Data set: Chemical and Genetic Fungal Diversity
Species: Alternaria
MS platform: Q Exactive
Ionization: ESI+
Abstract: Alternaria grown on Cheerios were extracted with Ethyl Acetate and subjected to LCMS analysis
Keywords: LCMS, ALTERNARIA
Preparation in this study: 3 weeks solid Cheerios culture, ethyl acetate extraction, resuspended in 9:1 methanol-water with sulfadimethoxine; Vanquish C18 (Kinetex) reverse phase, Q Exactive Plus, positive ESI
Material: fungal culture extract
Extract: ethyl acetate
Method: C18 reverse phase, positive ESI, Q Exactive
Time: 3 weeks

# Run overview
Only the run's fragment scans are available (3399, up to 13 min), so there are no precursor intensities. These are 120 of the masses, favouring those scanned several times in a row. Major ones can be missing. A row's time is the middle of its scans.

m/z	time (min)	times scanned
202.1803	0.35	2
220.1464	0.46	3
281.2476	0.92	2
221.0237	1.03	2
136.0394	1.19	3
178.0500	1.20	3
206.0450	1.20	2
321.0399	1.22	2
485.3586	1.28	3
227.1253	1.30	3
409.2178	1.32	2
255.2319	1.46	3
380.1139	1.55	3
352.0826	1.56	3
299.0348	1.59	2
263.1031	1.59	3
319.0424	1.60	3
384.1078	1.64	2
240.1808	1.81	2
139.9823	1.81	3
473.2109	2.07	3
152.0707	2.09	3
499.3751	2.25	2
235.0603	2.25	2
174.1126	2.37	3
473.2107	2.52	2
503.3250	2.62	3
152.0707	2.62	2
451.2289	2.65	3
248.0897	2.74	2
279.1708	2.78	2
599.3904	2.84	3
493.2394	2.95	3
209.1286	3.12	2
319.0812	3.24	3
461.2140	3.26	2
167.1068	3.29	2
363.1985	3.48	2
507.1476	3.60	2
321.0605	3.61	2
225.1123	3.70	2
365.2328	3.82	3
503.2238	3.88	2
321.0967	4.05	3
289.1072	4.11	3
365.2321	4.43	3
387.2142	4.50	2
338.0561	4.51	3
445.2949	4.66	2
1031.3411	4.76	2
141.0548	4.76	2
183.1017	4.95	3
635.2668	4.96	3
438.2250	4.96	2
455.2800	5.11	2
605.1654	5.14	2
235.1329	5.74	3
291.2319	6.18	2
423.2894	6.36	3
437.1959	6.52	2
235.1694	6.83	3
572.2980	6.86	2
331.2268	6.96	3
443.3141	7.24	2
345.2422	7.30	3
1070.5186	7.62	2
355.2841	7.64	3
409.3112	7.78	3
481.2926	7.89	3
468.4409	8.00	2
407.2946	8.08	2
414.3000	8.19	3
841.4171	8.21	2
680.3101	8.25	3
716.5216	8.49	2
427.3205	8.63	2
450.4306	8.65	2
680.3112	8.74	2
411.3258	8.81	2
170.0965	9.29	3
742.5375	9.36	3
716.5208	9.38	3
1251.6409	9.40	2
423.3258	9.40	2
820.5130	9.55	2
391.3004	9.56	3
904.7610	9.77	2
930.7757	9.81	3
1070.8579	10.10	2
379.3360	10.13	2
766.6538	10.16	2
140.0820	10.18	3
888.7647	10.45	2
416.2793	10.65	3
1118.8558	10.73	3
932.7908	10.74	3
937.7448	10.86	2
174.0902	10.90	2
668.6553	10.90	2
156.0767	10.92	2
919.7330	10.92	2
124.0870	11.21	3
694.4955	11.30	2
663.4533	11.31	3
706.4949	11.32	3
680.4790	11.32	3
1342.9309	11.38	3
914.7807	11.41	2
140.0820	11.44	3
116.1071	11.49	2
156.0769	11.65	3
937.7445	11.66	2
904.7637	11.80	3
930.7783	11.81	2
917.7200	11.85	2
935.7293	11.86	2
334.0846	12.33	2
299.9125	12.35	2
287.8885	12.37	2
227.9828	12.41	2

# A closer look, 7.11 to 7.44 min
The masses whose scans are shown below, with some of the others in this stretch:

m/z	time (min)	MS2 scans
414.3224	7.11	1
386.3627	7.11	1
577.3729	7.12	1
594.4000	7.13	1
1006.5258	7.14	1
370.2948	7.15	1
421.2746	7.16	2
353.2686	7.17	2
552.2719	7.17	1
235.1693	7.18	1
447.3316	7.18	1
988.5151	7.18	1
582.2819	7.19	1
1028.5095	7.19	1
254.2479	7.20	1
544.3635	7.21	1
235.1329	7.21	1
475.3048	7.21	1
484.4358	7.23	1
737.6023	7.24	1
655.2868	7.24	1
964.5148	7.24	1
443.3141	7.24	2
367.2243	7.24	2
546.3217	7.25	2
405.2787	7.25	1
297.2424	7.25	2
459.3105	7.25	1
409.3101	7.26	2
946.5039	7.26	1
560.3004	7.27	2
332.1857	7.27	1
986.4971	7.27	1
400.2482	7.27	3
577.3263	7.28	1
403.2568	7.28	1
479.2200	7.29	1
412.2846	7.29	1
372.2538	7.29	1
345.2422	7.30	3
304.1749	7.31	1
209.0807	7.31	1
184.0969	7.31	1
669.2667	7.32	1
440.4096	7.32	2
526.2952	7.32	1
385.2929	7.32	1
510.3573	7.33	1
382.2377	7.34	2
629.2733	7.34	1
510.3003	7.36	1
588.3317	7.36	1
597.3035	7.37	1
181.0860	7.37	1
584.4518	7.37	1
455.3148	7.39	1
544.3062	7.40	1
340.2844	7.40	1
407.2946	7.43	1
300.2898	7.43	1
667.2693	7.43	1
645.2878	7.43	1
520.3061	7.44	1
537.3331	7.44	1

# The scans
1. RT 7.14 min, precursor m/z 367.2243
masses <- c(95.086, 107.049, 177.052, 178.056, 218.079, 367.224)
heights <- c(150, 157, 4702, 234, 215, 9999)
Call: Ion formula probably C22H32NaO3+. Class: Prenol lipids.
Fragment ions:
- 367.224: C22H32NaO3+ (precursor)
- 177.052: C8H10NaO3+ (C14H22 lost)
Chance of each structure for C22H32O3 [M+Na]+:
- 0.19 Tricycloalternarene 4a, COC1CCC(=O)C2=C1OC1(C)CC=C(C(C)CCC=C(C)C)C1C2
- 0.16 Tricycloalternarene 4b, COC1CCC2=C(CC3C(C(C)CCC=C(C)C)=CCC3(C)O2)C1=O
- 0.65 none of these

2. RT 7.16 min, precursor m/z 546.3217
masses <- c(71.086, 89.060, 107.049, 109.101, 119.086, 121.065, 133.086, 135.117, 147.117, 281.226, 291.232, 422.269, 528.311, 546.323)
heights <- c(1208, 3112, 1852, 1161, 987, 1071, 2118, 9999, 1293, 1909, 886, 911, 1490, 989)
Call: Ion C34H44NO5+, likely [M+H]+ of C34H43NO5; structure open.
Fragment ions:
- 546.323: C34H44NO5+ (precursor)
- 528.311: C34H42NO4+ (H2O lost)
- 422.269: C27H36NO3+ (C7H8O2 lost)
- 291.232: C19H31O2+
- 281.226: C21H29+
- 147.117: C11H15+
- 135.117: C10H15+
- 121.065: C8H9O+
- 119.086: C9H11+
- 109.101: C8H13+
- 107.049: C7H7O+
- 71.086: C5H11+

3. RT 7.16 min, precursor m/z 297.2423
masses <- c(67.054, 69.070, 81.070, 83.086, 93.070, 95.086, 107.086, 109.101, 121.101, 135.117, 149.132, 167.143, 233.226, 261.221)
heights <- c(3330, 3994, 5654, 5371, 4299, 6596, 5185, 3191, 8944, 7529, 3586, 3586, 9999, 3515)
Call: The ion is C18H33O3+.
Fragment ions:
- 261.221: C18H29O+ (2 H2O lost)
- 233.226: C17H29+ (CH2O2 + H2O lost)
- 167.143: C11H19O+ (C7H14O2 lost)
- 149.132: C11H17+ (C7H16O3 lost)
- 135.117: C10H15+ (C8H18O3 lost)
- 121.101: C9H13+ (C9H20O3 lost)
- 109.101: C8H13+ (C10H20O3 lost)
- 107.086: C8H11+ (C10H22O3 lost)
- 95.086: C7H11+
- 93.070: C7H9+
- 83.086: C6H11+
- 81.070: C6H9+
- 69.070: C5H9+
- 67.054: C5H7+

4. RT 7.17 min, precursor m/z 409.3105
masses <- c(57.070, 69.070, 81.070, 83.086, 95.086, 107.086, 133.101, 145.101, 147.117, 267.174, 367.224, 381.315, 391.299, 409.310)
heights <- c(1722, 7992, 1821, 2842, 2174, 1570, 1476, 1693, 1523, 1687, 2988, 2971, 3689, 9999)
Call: Ion formula probably C28H41O2+.
Fragment ions:
- 409.310: C28H41O2+ (precursor)
- 391.299: C28H39O+ (H2O lost)
- 381.315: C27H41O+ (CO lost)
- 267.174: C19H23O+ (C9H18O lost)
- 147.117: C11H15+
- 145.101: C11H13+
- 133.101: C10H13+
- 107.086: C8H11+
- 95.086: C7H11+
- 83.086: C6H11+
- 81.070: C6H9+
- 69.070: C5H9+
- 57.070: C4H9+

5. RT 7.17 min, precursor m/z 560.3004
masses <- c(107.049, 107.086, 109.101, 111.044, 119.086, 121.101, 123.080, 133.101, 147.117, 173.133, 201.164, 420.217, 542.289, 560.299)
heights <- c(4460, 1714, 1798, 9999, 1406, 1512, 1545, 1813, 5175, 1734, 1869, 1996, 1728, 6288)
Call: Ion formula probably C34H42NO6+.
Fragment ions:
- 560.299: C34H42NO6+ (precursor)
- 542.289: C34H40NO5+ (H2O lost)
- 420.217: C26H30NO4+ (C8H12O2 lost)
- 201.164: C15H21+
- 173.133: C13H17+
- 147.117: C11H15+
- 133.101: C10H13+
- 123.080: C8H11O+
- 121.101: C9H13+
- 119.086: C9H11+
- 111.044: C6H7O2+
- 109.101: C8H13+
- 107.086: C8H11+
- 107.049: C7H7O+

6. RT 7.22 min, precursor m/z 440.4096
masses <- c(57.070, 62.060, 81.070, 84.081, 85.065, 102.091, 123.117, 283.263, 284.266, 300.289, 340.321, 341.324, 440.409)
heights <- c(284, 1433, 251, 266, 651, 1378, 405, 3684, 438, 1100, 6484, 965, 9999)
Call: Ion C27H54NO3+, likely [M+H]+ of C27H53NO3; structure open. Class: Fatty Acyls.
Fragment ions:
- 440.409: C27H54NO3+ (precursor)
- 340.321: C21H42NO2+ (C6H12O lost)
- 300.289: C18H38NO2+ (C9H16O lost)
- 283.263: C18H35O2+ (C9H19NO lost)
- 123.117: C9H15+
- 102.091: C5H12NO+
- 85.065: C5H9O+
- 84.081: C5H10N+
- 62.060: C2H8NO+
- 57.070: C4H9+
Chance of each structure for C27H53NO3 [M+H]+:
- 0.20 CCCCCCCCCCCCCCCC(=O)OCCN1C(C)(C)CC(O)CC1(C)C (in silico)
- 0.80 none of these

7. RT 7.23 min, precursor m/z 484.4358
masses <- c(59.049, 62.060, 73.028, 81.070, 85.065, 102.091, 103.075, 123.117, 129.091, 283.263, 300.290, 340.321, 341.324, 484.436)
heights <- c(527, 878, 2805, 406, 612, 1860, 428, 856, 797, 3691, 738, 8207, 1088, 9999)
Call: Ion formula probably C29H58NO4+.
Fragment ions:
- 484.436: C29H58NO4+ (precursor)
- 340.321: C21H42NO2+ (C8H16O2 lost)
- 300.290: C18H38NO2+ (C11H20O2 lost)
- 283.263: C18H35O2+
- 129.091: C7H13O2+
- 123.117: C9H15+
- 103.075: C5H11O2+
- 102.091: C5H12NO+
- 85.065: C5H9O+
- 81.070: C6H9+
- 73.028: C3H5O2+
- 62.060: C2H8NO+
- 59.049: C3H7O+

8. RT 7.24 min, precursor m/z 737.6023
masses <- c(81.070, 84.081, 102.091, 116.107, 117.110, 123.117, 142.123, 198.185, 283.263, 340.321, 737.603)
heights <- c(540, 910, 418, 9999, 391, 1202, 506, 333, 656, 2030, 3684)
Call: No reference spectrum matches. Ranked ion formulas (unconfirmed): C43H81N2O7+ 0.14. Fragments with one fitting formula: 142.123 C8H16NO+, 123.117 C9H15+, 116.107 C6H14NO+, 84.081 C5H10N+, 81.070 C6H9+.

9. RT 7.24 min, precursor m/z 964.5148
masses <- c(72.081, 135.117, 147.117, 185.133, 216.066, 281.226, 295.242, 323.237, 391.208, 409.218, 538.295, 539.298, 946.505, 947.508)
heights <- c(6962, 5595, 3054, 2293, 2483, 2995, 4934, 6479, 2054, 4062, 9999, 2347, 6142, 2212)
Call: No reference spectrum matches. Formula: undetermined. Neutral losses: H2O to 946.505. Fragments with one fitting formula: 147.117 C11H15+, 135.117 C10H15+, 72.081 C4H10N+.

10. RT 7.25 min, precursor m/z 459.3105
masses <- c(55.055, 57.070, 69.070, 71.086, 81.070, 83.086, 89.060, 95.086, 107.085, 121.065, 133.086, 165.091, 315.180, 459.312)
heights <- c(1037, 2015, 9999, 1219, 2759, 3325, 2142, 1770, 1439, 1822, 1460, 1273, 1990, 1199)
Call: Ion C28H43O5+, likely [M+H]+ of C28H42O5; structure open.
Fragment ions:
- 459.312: C28H43O5+ (precursor)
- 165.091: C10H13O2+
- 121.065: C8H9O+
- 107.085: C8H11+
- 95.086: C7H11+
- 83.086: C6H11+
- 81.070: C6H9+
- 71.086: C5H11+
- 69.070: C5H9+
- 57.070: C4H9+
- 55.055: C4H7+
Chance of each structure for C28H42O5 [M+H]+:
- 0.09 Chaxine B, CC(C)C(C)C=CC(C)C1CCC2C(=CC(=O)OC3(C)CCC(O)CC3=O)C(=O)CCC21C
- 0.06 CC(C)C(C)C=CC(C)C1CCC2C34CCC5C6OOC6CCC5(C)C3C(OO4)C(=O)C12C
- 0.85 none of these

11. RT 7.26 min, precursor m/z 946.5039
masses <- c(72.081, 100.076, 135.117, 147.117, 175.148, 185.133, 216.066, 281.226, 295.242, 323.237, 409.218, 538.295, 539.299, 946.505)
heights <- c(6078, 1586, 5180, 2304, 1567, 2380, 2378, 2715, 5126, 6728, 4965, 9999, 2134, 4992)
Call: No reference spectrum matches. Formula: undetermined. Fragments with one fitting formula: 147.117 C11H15+, 135.117 C10H15+, 100.076 C5H10NO+, 72.081 C4H10N+.

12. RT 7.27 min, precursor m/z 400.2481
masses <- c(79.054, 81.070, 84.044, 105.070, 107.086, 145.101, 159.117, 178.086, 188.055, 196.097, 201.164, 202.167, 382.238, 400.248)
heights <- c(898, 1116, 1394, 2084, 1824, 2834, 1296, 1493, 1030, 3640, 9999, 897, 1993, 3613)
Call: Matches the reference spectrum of Altersetin. Formula C24H33NO4, ion [M+H]+, structure CC=CC=CC1C=CC2CC(C)CCC2C1(C)C(O)=C1C(=O)C(C(C)O)N=C1O. Alternative with the same formula: CC=CC=CC1C=CC2CC(C)CCC2C1(C)C(=O)c1c(O)[nH]c(C(C)O)c1O. Class: Pyrrolines.
Fragment ions:
- 400.248: C24H34NO4+ (precursor)
- 382.238: C24H32NO3+ (H2O lost)
- 201.164: C15H21+ (C9H13NO4 lost)
- 196.097: C10H14NO3+
- 178.086: C10H12NO2+
- 159.117: C12H15+
- 145.101: C11H13+
- 107.086: C8H11+
- 105.070: C8H9+
- 84.044: C4H6NO+
- 81.070: C6H9+
- 79.054: C6H7+

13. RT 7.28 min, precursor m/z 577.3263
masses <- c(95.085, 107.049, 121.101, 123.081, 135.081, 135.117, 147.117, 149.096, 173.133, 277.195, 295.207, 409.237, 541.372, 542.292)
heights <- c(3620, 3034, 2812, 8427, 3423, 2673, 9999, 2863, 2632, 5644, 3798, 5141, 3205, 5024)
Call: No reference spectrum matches. Formula: undetermined. Fragments with one fitting formula: 173.133 C13H17+, 149.096 C10H13O+, 147.117 C11H15+, 135.117 C10H15+, 135.081 C9H11O+, 123.081 C8H11O+, 121.101 C9H13+, 107.049 C7H7O+, 95.085 C7H11+.

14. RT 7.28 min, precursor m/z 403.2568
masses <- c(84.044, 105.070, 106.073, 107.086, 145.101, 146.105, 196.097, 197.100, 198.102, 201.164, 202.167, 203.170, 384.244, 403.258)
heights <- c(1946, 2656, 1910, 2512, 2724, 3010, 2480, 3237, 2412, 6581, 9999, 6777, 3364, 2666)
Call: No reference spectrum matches. Formula: undetermined. Fragments with one fitting formula: 145.101 C11H13+, 107.086 C8H11+, 105.070 C8H9+, 84.044 C4H6NO+. Often a marker: 84.044 (glutamate or glutamine fragment); isomers are possible.

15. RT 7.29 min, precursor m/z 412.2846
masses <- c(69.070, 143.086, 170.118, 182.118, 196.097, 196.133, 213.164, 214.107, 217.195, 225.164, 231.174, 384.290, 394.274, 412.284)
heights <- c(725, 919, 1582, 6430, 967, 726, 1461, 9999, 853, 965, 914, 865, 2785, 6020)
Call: The ion is C26H38NO3+.
Fragment ions:
- 412.284: C26H38NO3+ (precursor)
- 394.274: C26H36NO2+ (H2O lost)
- 384.290: C25H38NO2+ (CO lost)
- 231.174: C16H23O+ (C10H15NO2 lost)
- 225.164: C17H21+ (C9H17NO3 lost)
- 217.195: C16H25+ (C10H13NO3 lost)
- 213.164: C16H21+ (C10H17NO3 lost)
- 196.133: C11H18NO2+
- 196.097: C10H14NO3+
- 182.118: C10H16NO2+
- 170.118: C9H16NO2+
- 143.086: C11H11+
- 69.070: C5H9+

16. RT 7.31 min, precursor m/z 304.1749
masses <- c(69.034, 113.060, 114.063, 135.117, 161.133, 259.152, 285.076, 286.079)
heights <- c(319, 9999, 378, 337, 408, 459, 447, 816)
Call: [M+NH4]+ of C14H22O6; best candidate, uncertain: C=C(C)C(=O)OCCOCCOCCOC(=O)C(=C)C.
Fragment ions:
- 161.133: C12H17+
- 113.060: C6H9O2+ (C8H17NO4 lost)
Chance of each structure for C14H22O6 [M+NH4]+:
- 0.59 C=C(C)C(=O)OCCOCCOCCOC(=O)C(=C)C
- 0.41 none of these

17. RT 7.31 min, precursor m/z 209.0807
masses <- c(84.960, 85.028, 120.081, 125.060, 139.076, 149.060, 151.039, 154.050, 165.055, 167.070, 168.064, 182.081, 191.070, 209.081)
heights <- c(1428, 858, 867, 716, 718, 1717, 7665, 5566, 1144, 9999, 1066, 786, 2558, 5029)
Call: Ion C11H13O4+, likely [M+H]+ of C11H12O4; structure open.
Fragment ions:
- 209.081: C11H13O4+ (precursor)
- 191.070: C11H11O3+ (H2O lost)
- 167.070: C9H11O3+ (C2H2O lost)
- 165.055: C9H9O3+ (C2H4O lost)
- 151.039: C8H7O3+ (C3H6O lost)
- 149.060: C9H9O2+ (C2H4O2 lost)
- 139.076: C8H11O2+ (C3H2O2 lost)
- 125.060: C7H9O2+ (C4H4O2 lost)
- 85.028: C4H5O2+ (C7H8O2 lost)
Chance of each structure for C11H12O4 [M+H]+:
- 0.06 Cc1cc(O)cc2c1C(=O)CC(C)(O)O2 (in silico)
- 0.05 1-(2,4-dihydroxy-6-methylphenyl)butane-1,3-dione, CC(=O)CC(=O)c1c(C)cc(O)cc1O
- 0.04 2,5-dihydroxy-2,8-dimethyl-3H-chromen-4-one, Cc1ccc(O)c2c1OC(C)(O)CC2=O
- 0.85 none of these

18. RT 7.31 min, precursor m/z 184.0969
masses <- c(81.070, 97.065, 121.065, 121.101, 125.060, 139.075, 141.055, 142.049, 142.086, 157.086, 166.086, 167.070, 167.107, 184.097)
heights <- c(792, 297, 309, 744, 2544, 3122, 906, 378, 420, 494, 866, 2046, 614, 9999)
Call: Ion C9H14NO3+, likely [M+H]+ of C9H13NO3; structure open.
Fragment ions:
- 184.097: C9H14NO3+ (precursor)
- 167.070: C9H11O3+ (NH3 lost)
- 166.086: C9H12NO2+ (H2O lost)
- 157.086: C8H13O3+ (HCN lost)
- 142.086: C7H12NO2+ (C2H2O lost)
- 142.049: C6H8NO3+ (C3H6 lost)
- 141.055: C7H9O3+ (C2H5N lost)
- 139.075: C8H11O2+ (CH3NO lost)
- 125.060: C7H9O2+ (C2H5NO lost)
- 121.065: C8H9O+ (CH5NO2 lost)
- 97.065: C6H9O+ (C3H5NO2 lost)
- 81.070: C6H9+ (C3H5NO3 lost)
Chance of each structure for C9H13NO3 [M+H]+:
- 0.20 3-Aipta, CC(=O)C1=C(O)C(C(C)C)NC1=O
- 0.80 none of these

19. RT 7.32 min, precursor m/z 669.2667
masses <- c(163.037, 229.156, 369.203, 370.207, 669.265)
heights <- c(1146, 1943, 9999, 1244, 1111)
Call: [M+H]+ of C33H35F7N4O3; best candidate, uncertain: Elinzanetant, Cc1cc(F)ccc1-c1cc(N2CC3COCCN3CC2CO)ncc1N(C)C(=O)C(C)(C)c1cc(C(F)(F)F)cc(C(F)(F)F)c1. Class: Benzene and substituted derivatives.
Fragment ions:
- 669.265: C33H36F7N4O3+ (precursor)
- 163.037: C7H6F3O+
Chance of each structure for C33H35F7N4O3 [M+H]+:
- 0.53 Elinzanetant, Cc1cc(F)ccc1-c1cc(N2CC3COCCN3CC2CO)ncc1N(C)C(=O)C(C)(C)c1cc(C(F)(F)F)cc(C(F)(F)F)c1
- 0.03 Cc1ccc(F)cc1-c1cc(N2CC3COCCN3CC2CO)ncc1N(C)C(=O)C(C)(C)c1cc(C(F)(F)F)cc(C(F)(F)F)c1
- 0.44 none of these

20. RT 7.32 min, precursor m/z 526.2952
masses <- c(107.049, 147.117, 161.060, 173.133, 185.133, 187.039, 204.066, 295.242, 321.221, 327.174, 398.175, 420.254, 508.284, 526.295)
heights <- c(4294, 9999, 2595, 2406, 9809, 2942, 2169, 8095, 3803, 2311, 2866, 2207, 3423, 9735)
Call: The ion is C34H40NO4+.
Fragment ions:
- 526.295: C34H40NO4+ (precursor)
- 508.284: C34H38NO3+ (H2O lost)
- 420.254: C27H34NO3+ (C7H6O lost)
- 398.175: C26H24NO3+ (C8H16O lost)
- 327.174: C24H23O+ (C10H17NO3 lost)
- 321.221: C23H29O+
- 295.242: C22H31+
- 204.066: C11H10NO3+
- 187.039: C11H7O3+
- 185.133: C14H17+
- 173.133: C13H17+
- 161.060: C10H9O2+
- 147.117: C11H15+
- 107.049: C7H7O+

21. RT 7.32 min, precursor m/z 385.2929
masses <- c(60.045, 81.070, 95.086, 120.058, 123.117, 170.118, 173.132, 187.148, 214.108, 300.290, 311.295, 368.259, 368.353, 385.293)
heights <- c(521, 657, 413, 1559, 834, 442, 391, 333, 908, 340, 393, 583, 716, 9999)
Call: The ion is C20H42NaO5+. This ion alone may not settle the call.

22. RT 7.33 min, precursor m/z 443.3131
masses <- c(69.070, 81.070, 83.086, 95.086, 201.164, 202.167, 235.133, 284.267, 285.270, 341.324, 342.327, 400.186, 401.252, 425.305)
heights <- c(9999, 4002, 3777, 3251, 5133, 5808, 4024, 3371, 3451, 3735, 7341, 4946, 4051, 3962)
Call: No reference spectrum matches. Formula: undetermined. Fragments with one fitting formula: 95.086 C7H11+, 83.086 C6H11+, 81.070 C6H9+, 69.070 C5H9+.

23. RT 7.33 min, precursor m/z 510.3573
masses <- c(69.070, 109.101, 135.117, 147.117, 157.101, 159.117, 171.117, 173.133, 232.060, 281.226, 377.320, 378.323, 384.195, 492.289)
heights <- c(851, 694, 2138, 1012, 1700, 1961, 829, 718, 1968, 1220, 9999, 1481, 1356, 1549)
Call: Ion C32H48NO4+, likely [M+H]+ of C32H47NO4; structure open.
Fragment ions:
- 377.320: C28H41+ (C4H7NO4 lost)
- 281.226: C21H29+
- 232.060: C12H10NO4+
- 173.133: C13H17+
- 171.117: C13H15+
- 159.117: C12H15+
- 157.101: C12H13+
- 147.117: C11H15+
- 135.117: C10H15+
- 109.101: C8H13+
- 69.070: C5H9+

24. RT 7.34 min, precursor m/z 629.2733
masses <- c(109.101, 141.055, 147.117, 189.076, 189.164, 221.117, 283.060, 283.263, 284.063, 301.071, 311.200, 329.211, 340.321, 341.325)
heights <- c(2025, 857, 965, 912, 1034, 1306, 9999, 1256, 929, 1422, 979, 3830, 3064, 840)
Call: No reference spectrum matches. Formula: undetermined. Fragments with one fitting formula: 147.117 C11H15+, 141.055 C7H9O3+, 109.101 C8H13+.

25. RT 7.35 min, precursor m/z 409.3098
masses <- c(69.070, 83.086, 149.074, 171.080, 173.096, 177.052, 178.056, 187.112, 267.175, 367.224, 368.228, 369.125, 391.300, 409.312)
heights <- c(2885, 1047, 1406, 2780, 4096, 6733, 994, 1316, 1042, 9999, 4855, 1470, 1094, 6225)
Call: Ion formula probably C28H41O2+. A better scan would help confirm this. Much of the strong signal is not assigned to this ion.

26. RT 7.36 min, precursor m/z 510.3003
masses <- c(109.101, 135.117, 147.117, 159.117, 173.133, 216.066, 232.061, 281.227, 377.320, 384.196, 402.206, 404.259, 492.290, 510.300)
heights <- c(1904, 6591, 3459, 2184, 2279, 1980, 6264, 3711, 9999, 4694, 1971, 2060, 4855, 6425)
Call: Ion formula probably C34H40NO3+. This ion alone may not settle the call.
Fragment ions:
- 510.300: C34H40NO3+ (precursor)
- 492.290: C34H38NO2+ (H2O lost)
- 404.259: C27H34NO2+ (C7H6O lost)
- 402.206: C26H28NO3+ (C8H12 lost)
- 384.196: C26H26NO2+ (C8H14O lost)
- 281.227: C21H29+
- 216.066: C12H10NO3+
- 173.133: C13H17+
- 159.117: C12H15+
- 147.117: C11H15+
- 135.117: C10H15+
- 109.101: C8H13+

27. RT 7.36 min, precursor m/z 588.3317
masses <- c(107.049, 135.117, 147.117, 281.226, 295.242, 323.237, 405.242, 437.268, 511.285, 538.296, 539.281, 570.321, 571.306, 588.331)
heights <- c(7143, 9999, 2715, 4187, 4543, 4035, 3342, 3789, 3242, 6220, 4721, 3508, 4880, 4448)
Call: The ion is C36H46NO6+.
Fragment ions:
- 588.331: C36H46NO6+ (precursor)
- 571.306: C36H43O6+ (NH3 lost)
- 570.321: C36H44NO5+ (H2O lost)
- 538.296: C35H40NO4+
- 511.285: C34H39O4+ (C2H7NO2 lost)
- 437.268: C28H37O4+ (C8H9NO2 lost)
- 405.242: C27H33O3+ (C9H13NO3 lost)
- 323.237: C23H31O+
- 295.242: C22H31+
- 281.226: C21H29+
- 147.117: C11H15+
- 135.117: C10H15+
- 107.049: C7H7O+

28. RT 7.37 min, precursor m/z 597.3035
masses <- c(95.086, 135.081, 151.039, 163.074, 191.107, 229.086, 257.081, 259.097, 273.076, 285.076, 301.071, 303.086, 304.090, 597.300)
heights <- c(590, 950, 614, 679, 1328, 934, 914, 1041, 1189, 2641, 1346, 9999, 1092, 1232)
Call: The ion is C34H45O9+.
Fragment ions:
- 597.300: C34H45O9+ (precursor)
- 303.086: C16H15O6+
- 301.071: C16H13O6+
- 285.076: C16H13O5+
- 273.076: C15H13O5+
- 259.097: C15H15O4+
- 257.081: C15H13O4+
- 229.086: C14H13O3+
- 191.107: C12H15O2+
- 151.039: C8H7O3+
- 135.081: C9H11O+
- 95.086: C7H11+

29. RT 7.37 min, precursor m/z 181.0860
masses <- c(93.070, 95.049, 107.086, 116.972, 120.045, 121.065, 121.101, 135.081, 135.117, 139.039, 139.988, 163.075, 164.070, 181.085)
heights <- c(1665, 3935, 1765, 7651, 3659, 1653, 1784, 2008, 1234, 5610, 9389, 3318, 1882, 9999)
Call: The ion is C10H13O3+.

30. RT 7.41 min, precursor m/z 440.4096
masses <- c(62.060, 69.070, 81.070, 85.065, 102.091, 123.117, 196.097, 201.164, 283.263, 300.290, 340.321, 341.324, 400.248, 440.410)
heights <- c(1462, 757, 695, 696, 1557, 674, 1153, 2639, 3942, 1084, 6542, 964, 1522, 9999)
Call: Ion formula probably C27H54NO3+.
Fragment ions:
- 440.410: C27H54NO3+ (precursor)
- 340.321: C21H42NO2+ (C6H12O lost)
- 300.290: C18H38NO2+ (C9H16O lost)
- 283.263: C18H35O2+ (C9H19NO lost)
- 201.164: C15H21+
- 123.117: C9H15+
- 102.091: C5H12NO+
- 85.065: C5H9O+
- 81.070: C6H9+
- 69.070: C5H9+
- 62.060: C2H8NO+
Chance of each structure for C27H53NO3 [M+H]+:
- 0.14 CCCCCCCCCCCCCCCC(=O)OCCN1C(C)(C)CC(O)CC1(C)C (in silico)
- 0.86 none of these

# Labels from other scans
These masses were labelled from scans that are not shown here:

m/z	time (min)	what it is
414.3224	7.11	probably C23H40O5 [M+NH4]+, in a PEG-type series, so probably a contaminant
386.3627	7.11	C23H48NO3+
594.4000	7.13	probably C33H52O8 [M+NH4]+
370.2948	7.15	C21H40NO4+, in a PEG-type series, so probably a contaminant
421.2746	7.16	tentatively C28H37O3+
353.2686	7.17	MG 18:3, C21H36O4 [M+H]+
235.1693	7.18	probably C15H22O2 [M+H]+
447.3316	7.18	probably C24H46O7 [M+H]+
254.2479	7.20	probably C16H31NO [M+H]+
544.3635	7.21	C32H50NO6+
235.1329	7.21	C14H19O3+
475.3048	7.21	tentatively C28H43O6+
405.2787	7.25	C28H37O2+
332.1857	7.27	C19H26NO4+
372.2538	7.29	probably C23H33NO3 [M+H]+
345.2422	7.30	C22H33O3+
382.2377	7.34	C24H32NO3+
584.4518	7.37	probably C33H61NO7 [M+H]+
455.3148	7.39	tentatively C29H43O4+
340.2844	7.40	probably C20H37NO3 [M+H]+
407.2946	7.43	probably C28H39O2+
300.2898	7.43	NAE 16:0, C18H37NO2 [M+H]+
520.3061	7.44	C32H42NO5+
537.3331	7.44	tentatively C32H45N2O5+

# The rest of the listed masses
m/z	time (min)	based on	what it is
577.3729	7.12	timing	probably [M+H]+ of the molecule that gives 594.4000 (C33H52O8)
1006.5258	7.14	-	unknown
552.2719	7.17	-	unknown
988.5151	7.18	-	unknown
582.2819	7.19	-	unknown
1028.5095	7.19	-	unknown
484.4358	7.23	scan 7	tentatively C29H58NO4+
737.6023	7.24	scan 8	unknown
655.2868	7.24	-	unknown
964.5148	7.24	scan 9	unknown
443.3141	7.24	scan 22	unknown
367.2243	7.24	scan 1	tentatively C22H32NaO3+
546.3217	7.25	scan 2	probably C34H43NO5 [M+H]+
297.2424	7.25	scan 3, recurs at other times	C18H33O3+ (perhaps background, or a peak's tail)
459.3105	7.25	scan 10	probably C28H42O5 [M+H]+
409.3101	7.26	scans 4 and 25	tentatively C28H41O2+
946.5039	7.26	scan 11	unknown
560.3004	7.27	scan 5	tentatively C34H42NO6+
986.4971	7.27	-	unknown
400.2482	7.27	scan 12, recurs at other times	putatively Altersetin or an isomer, C24H33NO4 [M+H]+ (perhaps background, or a peak's tail)
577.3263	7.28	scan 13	unknown
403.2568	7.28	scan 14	unknown
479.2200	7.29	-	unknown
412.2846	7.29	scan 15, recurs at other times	C26H38NO3+ (perhaps background, or a peak's tail)
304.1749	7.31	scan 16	tentatively C=C(C)C(=O)OCCOCCOCCOC(=O)C(=C)C, C14H22O6 [M+NH4]+, usually a lab contaminant
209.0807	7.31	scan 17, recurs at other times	probably C11H12O4 [M+H]+ (perhaps background, or a peak's tail)
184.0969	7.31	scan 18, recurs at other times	probably C9H13NO3 [M+H]+ (perhaps background, or a peak's tail)
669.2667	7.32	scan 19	tentatively Elinzanetant, C33H35F7N4O3 [M+H]+
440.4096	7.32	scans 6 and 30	probably C27H53NO3 [M+H]+
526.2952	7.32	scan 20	C34H40NO4+
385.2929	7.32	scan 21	probably C20H42NaO5+
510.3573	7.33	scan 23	probably C32H47NO4 [M+H]+
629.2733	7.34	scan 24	unknown
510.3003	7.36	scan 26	tentatively C34H40NO3+
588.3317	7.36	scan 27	C36H46NO6+
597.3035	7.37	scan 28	C34H45O9+
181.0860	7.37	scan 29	probably C10H13O3+
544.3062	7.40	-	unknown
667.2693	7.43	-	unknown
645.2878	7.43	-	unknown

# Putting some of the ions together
- At 7.13 min, 2 masses probably come from one molecule, C33H52O8: 594.4000 [M+NH4]+ and 577.3729 [M+H]+.